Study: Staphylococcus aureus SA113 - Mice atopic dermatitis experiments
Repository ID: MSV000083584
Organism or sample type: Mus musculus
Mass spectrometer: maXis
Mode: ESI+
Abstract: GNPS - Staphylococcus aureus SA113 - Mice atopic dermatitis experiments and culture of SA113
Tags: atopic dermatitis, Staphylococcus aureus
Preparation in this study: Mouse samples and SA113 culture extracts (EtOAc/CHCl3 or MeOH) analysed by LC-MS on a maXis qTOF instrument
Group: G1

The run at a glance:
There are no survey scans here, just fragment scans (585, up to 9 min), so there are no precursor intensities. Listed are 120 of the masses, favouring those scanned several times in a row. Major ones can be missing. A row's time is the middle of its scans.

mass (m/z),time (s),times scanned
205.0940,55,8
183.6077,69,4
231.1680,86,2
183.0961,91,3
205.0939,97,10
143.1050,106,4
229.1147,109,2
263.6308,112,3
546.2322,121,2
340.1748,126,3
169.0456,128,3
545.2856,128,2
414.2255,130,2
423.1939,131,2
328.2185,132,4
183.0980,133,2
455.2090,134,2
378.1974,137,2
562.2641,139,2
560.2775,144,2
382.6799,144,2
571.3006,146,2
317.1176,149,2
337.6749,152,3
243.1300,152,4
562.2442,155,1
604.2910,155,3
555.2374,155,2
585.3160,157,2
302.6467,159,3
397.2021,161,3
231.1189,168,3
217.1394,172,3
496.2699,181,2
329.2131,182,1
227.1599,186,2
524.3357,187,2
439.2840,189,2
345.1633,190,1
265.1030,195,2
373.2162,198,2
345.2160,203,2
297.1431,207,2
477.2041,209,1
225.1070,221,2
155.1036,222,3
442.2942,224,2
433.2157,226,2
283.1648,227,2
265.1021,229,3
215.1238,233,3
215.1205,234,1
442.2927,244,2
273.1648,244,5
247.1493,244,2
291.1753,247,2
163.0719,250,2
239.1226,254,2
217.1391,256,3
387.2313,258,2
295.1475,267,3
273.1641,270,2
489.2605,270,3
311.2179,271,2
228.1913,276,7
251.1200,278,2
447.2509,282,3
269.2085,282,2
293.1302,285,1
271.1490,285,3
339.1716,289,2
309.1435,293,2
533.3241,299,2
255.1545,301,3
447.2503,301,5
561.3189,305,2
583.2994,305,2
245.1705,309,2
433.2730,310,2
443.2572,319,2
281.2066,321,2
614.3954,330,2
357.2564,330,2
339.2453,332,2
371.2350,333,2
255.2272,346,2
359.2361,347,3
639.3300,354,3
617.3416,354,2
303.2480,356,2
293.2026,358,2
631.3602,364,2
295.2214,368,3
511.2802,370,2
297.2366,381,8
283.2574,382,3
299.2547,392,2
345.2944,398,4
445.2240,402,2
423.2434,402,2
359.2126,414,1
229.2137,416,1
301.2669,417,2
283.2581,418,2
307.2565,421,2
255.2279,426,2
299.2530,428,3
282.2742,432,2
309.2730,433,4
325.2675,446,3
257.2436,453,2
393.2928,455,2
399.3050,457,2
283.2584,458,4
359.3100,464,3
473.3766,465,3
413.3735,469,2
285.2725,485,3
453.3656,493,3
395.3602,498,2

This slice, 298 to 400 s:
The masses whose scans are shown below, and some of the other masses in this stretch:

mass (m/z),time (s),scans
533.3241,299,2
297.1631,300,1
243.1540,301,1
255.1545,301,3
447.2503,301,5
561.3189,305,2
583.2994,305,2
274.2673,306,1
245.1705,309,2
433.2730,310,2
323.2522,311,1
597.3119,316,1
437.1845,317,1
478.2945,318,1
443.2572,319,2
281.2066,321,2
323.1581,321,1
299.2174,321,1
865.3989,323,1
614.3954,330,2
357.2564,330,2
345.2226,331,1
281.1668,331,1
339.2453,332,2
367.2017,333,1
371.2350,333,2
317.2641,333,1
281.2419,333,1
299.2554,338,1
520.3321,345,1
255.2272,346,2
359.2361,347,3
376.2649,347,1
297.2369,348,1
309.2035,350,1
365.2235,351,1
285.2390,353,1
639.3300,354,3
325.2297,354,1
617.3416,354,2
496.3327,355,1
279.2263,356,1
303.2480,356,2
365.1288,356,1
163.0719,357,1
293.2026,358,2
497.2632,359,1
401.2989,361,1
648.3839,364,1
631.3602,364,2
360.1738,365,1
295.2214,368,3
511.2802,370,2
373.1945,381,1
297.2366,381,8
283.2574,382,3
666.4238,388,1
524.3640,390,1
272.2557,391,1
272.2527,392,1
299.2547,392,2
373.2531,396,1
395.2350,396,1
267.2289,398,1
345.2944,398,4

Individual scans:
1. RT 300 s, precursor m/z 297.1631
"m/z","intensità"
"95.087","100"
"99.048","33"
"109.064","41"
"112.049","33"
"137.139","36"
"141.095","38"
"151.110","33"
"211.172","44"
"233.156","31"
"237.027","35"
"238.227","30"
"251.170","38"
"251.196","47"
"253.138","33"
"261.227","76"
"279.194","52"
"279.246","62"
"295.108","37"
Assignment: Low-mass fragments fit 112.049 C4H6N3O+, 95.087 C7H11+. No formula scored well. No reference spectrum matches.

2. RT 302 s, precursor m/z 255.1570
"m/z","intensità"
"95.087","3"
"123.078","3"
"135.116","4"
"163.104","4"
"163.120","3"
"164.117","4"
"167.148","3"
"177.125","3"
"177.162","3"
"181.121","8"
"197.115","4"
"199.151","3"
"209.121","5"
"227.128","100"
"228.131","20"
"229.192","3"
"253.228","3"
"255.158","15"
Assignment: Best ion formula, uncertain: C14H23O4+. This spectrum alone may not be enough to confirm it.
Assigned peaks:
- 181.121 C11H17O2+ (loss of C3H6O2)
- 227.128 C12H19O4+ (loss of C2H4)
- 255.158 C14H23O4+ (precursor)

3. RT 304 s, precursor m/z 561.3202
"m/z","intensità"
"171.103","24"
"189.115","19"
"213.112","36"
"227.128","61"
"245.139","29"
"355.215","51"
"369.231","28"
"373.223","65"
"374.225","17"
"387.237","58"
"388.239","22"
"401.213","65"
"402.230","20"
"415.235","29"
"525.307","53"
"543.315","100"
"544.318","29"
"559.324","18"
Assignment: Best ion formula, uncertain: C28H49O11+.
Assigned peaks:
- 171.103 C9H15O3+
- 189.115 C9H17O4+
- 213.112 C11H17O4+
- 227.128 C12H19O4+
- 245.139 C12H21O5+
- 355.215 C19H31O6+
- 369.231 C20H33O6+
- 373.223 C19H33O7+
- 387.237 C20H35O7+
- 415.235 C21H35O8+
- 525.307 C28H45O9+ (loss of 2 H2O)
- 543.315 C28H47O10+ (loss of H2O)

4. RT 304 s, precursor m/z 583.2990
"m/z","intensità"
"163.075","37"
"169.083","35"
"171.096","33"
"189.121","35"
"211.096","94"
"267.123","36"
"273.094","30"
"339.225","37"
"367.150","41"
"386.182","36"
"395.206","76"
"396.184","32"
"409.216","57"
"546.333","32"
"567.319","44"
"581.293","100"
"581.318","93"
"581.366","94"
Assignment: Composition C28H48NaO11+; not identified further. Another ion of the same compound would help confirm this.

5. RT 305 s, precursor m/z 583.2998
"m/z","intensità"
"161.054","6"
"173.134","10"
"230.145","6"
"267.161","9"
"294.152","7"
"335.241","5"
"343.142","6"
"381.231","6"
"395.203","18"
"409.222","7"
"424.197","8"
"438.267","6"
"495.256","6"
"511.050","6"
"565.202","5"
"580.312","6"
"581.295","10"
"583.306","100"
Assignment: Best ion formula, uncertain: C28H48NaO11+.
Assigned peaks:
- 173.134 C13H17+
- 267.161 C15H23O4+
- 335.241 C17H35O6+
- 343.142 C16H23O8+
- 381.231 C21H33O6+
- 395.203 C19H32NaO7+
- 583.306 C28H48NaO11+ (precursor)

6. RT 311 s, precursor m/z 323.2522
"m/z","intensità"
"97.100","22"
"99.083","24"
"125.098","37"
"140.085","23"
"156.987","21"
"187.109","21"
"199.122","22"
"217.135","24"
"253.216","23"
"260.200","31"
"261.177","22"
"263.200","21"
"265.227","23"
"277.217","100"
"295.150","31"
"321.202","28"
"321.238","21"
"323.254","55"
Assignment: Low-mass fragments fit 97.100 C7H13+. No formula scored well. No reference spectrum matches.

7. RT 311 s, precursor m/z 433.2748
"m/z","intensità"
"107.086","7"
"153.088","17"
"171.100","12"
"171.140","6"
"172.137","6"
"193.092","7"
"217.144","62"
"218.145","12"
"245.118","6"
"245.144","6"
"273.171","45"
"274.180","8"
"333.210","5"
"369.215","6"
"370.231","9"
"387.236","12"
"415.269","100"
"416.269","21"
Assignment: Possibly a dimer of the ion at 217.144. Losses from the precursor: H2O to 415.269, C2H6O to 387.236. Low-mass fragments fit 171.140 C10H19O2+, 107.086 C8H11+. No formula scored well. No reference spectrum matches.

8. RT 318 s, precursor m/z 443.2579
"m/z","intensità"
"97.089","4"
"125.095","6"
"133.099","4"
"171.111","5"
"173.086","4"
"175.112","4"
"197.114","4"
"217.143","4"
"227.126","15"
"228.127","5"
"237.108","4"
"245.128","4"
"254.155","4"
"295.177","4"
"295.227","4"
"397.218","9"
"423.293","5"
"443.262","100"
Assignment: Losses from the precursor: C2H6O to 397.218. No formula scored well. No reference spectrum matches.

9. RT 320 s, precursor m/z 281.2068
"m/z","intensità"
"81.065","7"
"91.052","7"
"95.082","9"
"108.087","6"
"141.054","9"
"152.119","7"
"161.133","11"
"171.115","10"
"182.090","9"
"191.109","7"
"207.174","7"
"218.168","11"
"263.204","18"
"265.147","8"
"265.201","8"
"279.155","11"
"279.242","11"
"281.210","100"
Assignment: Low-mass fragments fit 161.133 C12H17+. Candidate ion formulas, none certain: C17H29O3+ 0.08. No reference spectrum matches.

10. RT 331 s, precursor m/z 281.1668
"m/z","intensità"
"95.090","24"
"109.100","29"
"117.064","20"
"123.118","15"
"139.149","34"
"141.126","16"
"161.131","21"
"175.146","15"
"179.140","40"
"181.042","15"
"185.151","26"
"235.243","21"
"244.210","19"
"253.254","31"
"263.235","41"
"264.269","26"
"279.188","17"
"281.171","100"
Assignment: Low-mass fragments fit 139.149 C10H19+, 123.118 C9H15+. No formula scored well. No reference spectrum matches.

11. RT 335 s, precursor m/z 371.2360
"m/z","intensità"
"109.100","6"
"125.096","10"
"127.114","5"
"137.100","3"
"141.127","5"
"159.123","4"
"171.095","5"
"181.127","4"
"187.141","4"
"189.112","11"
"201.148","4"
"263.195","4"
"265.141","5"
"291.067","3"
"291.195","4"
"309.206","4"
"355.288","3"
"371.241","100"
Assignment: No formula scored well. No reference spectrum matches.

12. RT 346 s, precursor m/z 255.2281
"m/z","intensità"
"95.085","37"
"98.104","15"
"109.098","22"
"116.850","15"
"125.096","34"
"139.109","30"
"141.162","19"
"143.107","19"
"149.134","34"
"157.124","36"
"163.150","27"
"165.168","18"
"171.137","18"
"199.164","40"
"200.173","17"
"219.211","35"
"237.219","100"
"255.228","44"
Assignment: Best ion formula, uncertain: C16H31O2+.

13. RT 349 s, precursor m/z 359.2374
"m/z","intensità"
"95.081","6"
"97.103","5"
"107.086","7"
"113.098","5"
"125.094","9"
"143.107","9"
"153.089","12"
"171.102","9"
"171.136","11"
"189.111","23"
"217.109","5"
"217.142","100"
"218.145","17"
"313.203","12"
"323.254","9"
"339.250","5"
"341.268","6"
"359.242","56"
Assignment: Low-mass fragments fit 113.098 C7H13O+, 107.086 C8H11+, 97.103 C7H13+. No formula scored well. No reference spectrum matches.

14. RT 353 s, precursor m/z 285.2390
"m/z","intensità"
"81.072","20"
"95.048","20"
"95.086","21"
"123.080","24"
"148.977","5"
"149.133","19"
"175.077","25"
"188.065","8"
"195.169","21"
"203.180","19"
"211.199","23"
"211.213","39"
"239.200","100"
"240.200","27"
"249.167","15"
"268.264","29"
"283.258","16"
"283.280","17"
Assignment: Losses from the precursor: C2H6O to 239.200. Low-mass fragments fit 81.072 C6H9+. No formula scored well. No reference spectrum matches.

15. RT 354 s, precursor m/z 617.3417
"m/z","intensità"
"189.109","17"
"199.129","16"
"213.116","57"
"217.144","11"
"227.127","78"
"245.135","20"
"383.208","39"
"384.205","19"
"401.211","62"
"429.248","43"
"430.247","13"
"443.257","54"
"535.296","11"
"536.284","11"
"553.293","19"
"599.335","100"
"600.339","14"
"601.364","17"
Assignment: Losses from the precursor: H2O to 599.335. Candidate ion formulas, none certain: C37H44F3N4O+ 0.77; C33H49N2O9+ 0.16. Top candidate: [M+H]+ of C37H43F3N4O. Assuming C37H44F3N4O+: fragments: 599.335 C37H42F3N4+, 430.247 C25H31F3N3+, 384.205 C25H26N3O+, 227.127 C13H17F2O+. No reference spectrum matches.

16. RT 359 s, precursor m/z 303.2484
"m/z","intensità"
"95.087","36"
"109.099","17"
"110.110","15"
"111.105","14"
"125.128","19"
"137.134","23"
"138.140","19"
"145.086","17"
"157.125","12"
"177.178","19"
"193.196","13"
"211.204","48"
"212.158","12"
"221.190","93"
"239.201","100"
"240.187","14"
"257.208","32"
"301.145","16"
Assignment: Best ion formula, uncertain: C17H35O4+. This scan alone may not settle the call.
Assigned peaks:
- 95.087 C7H11+
- 137.134 C10H17+
- 145.086 C7H13O3+
- 193.196 C14H25+
- 211.204 C14H27O+ (loss of C3H8O3)
- 221.190 C15H25O+
- 239.201 C15H27O2+

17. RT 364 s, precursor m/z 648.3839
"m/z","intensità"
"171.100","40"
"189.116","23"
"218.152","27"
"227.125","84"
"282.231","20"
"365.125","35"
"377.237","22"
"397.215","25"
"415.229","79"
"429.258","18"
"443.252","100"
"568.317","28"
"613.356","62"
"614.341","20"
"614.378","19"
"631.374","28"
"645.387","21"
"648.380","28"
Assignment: Losses from the precursor: H2O + NH3 to 613.356. No formula scored well. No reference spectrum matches.

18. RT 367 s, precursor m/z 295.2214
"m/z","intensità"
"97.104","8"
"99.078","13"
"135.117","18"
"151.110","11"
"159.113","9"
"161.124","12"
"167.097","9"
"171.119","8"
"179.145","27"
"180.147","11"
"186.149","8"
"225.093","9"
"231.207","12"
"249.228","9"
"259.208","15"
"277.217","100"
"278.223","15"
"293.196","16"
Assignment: Best ion formula, uncertain: C18H31O3+. This scan alone may not settle the call.
Assigned peaks:
- 135.117 C10H15+
- 179.145 C12H19O+
- 259.208 C18H27O+ (loss of 2 H2O)
- 277.217 C18H29O2+ (loss of H2O)

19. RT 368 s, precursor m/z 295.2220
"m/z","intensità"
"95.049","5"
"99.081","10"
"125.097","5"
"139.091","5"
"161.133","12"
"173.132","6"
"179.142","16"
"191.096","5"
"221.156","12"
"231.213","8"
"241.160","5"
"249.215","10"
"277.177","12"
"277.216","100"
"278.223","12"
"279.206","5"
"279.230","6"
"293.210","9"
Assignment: Best ion formula, uncertain: C18H31O3+. This scan alone may not settle the call.
Assigned peaks:
- 95.049 C6H7O+
- 99.081 C6H11O+
- 125.097 C8H13O+
- 161.133 C12H17+
- 179.142 C12H19O+
- 221.156 C14H21O2+ (loss of C4H10O)
- 231.213 C17H27+ (loss of CH2O2 + H2O)
- 277.216 C18H29O2+ (loss of H2O)

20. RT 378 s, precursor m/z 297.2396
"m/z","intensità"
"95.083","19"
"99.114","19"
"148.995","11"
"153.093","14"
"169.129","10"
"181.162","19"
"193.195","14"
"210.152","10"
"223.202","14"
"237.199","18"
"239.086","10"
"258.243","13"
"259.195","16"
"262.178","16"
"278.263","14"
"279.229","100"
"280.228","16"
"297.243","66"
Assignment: Best ion formula, uncertain: C18H33O3+. This scan alone may not settle the call. Much of the strong signal is not assigned to this ion.

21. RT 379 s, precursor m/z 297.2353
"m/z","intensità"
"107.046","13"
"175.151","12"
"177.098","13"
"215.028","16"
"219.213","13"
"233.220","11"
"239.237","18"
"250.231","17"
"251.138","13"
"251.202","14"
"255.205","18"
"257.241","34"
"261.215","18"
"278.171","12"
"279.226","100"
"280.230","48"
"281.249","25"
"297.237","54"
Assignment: Losses from the precursor: H2O to 279.226, 2 H2O to 261.215, CH2O2 + H2O to 233.220. No formula scored well. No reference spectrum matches.

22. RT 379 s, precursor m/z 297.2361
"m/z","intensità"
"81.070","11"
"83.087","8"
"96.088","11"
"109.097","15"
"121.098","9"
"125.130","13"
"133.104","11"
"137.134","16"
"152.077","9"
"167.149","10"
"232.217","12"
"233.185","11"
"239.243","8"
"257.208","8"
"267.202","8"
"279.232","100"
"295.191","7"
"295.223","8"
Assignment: Low-mass fragments fit 137.134 C10H17+, 83.087 C6H11+, 81.070 C6H9+. No formula scored well. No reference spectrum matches.

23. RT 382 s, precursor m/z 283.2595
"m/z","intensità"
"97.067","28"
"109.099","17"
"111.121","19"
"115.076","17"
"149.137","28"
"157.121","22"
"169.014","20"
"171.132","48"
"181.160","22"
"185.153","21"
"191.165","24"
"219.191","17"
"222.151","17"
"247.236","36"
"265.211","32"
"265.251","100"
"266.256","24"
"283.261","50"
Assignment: C18H35O2+; most likely C18H34O2 as [M+H]+. No structure assigned. Much of the strong signal is not assigned to this ion.

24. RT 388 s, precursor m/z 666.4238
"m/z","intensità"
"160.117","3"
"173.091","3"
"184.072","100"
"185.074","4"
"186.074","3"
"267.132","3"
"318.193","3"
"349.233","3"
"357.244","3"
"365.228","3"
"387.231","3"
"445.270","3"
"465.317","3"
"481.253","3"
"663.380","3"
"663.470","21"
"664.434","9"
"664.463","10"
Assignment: Probably PC 25:1;O2, C33H64NO10P, as [M+H]+.
Assigned peaks:
- 184.072 C5H15NO4P+

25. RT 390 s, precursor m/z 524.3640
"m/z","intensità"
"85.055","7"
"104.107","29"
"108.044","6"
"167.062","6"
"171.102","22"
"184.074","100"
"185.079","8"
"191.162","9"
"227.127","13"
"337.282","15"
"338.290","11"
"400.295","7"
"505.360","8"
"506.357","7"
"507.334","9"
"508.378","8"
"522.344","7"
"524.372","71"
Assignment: Best ion formula, uncertain: C26H55NO7P+.
Assigned peaks:
- 104.107 C5H14NO+
- 108.044 C6H6NO+
- 171.102 C9H15O3+
- 184.074 C5H15NO4P+
- 227.127 C12H19O4+
- 506.357 C26H53NO6P+ (loss of H2O)
- 524.372 C26H55NO7P+ (precursor)

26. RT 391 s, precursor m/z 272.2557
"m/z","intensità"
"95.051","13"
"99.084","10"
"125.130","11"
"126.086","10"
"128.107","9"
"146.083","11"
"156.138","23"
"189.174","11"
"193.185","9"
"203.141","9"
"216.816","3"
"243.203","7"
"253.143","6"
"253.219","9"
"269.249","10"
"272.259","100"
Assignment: Best ion formula, uncertain: C16H34NO2+.

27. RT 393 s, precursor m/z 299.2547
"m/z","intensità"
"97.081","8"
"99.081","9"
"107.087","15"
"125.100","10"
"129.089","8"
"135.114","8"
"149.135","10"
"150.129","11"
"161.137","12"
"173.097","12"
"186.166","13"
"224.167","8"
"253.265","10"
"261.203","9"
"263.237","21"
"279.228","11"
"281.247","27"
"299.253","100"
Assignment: Losses from the precursor: H2O to 281.247, 2 H2O to 263.237. Candidate ion formulas, none certain: C18H35O3+ 0.49. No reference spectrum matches.

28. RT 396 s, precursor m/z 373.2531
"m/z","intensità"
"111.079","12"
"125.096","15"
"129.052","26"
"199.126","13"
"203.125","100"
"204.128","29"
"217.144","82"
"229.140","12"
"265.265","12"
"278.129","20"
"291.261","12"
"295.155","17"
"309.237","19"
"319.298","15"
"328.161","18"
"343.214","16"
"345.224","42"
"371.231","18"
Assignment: Losses from the precursor: C2H4 to 345.224. No formula scored well. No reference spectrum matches.

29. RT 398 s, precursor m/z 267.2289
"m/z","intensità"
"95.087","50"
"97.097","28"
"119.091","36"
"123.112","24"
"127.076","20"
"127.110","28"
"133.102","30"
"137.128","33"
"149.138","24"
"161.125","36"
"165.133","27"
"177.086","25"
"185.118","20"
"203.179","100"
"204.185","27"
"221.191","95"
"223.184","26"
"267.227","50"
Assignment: Tentatively the lipid FA 15:2 ethyl ester (C17H30O2, [M+H]+).

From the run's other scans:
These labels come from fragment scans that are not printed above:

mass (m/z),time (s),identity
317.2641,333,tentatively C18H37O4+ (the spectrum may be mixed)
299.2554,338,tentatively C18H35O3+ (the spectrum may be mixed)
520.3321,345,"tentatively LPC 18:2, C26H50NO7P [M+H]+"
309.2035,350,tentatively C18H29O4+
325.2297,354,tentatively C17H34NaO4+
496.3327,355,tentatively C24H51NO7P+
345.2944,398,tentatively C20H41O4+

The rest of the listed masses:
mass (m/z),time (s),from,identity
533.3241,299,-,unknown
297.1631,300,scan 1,unknown
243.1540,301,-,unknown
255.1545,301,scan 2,tentatively C14H23O4+
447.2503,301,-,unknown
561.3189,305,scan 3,tentatively C28H49O11+
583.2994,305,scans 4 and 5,probably C28H48NaO11+
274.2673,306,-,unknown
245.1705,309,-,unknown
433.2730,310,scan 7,unknown
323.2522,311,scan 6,unknown
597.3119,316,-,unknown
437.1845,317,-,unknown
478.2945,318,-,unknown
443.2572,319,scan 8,unknown
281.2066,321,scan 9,unknown
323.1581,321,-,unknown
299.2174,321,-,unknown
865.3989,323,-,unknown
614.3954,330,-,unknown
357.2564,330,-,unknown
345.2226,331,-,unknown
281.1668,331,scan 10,unknown
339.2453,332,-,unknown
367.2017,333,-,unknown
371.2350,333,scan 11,unknown
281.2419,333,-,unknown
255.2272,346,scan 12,tentatively C16H31O2+
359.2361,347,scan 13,unknown
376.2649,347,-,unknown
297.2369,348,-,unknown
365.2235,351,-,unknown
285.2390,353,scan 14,unknown
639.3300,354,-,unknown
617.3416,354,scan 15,unknown
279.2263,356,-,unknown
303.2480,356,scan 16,tentatively C17H35O4+
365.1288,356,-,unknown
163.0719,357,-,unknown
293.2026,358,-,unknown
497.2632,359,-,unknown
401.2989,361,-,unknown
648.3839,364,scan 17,unknown
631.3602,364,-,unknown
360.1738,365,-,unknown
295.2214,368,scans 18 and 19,tentatively C18H31O3+
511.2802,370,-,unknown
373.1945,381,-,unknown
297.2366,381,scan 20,tentatively C18H33O3+ (the spectrum may be mixed)
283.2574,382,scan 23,probably C18H34O2 [M+H]+ (the spectrum may be mixed)
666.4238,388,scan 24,"likely PC 25:1;O2, C33H64NO10P [M+H]+"
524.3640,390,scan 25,tentatively C26H55NO7P+
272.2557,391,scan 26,tentatively C16H34NO2+
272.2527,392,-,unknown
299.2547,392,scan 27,unknown
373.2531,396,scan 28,unknown
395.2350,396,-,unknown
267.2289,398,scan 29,"tentatively FA 15:2 ethyl ester, C17H30O2 [M+H]+"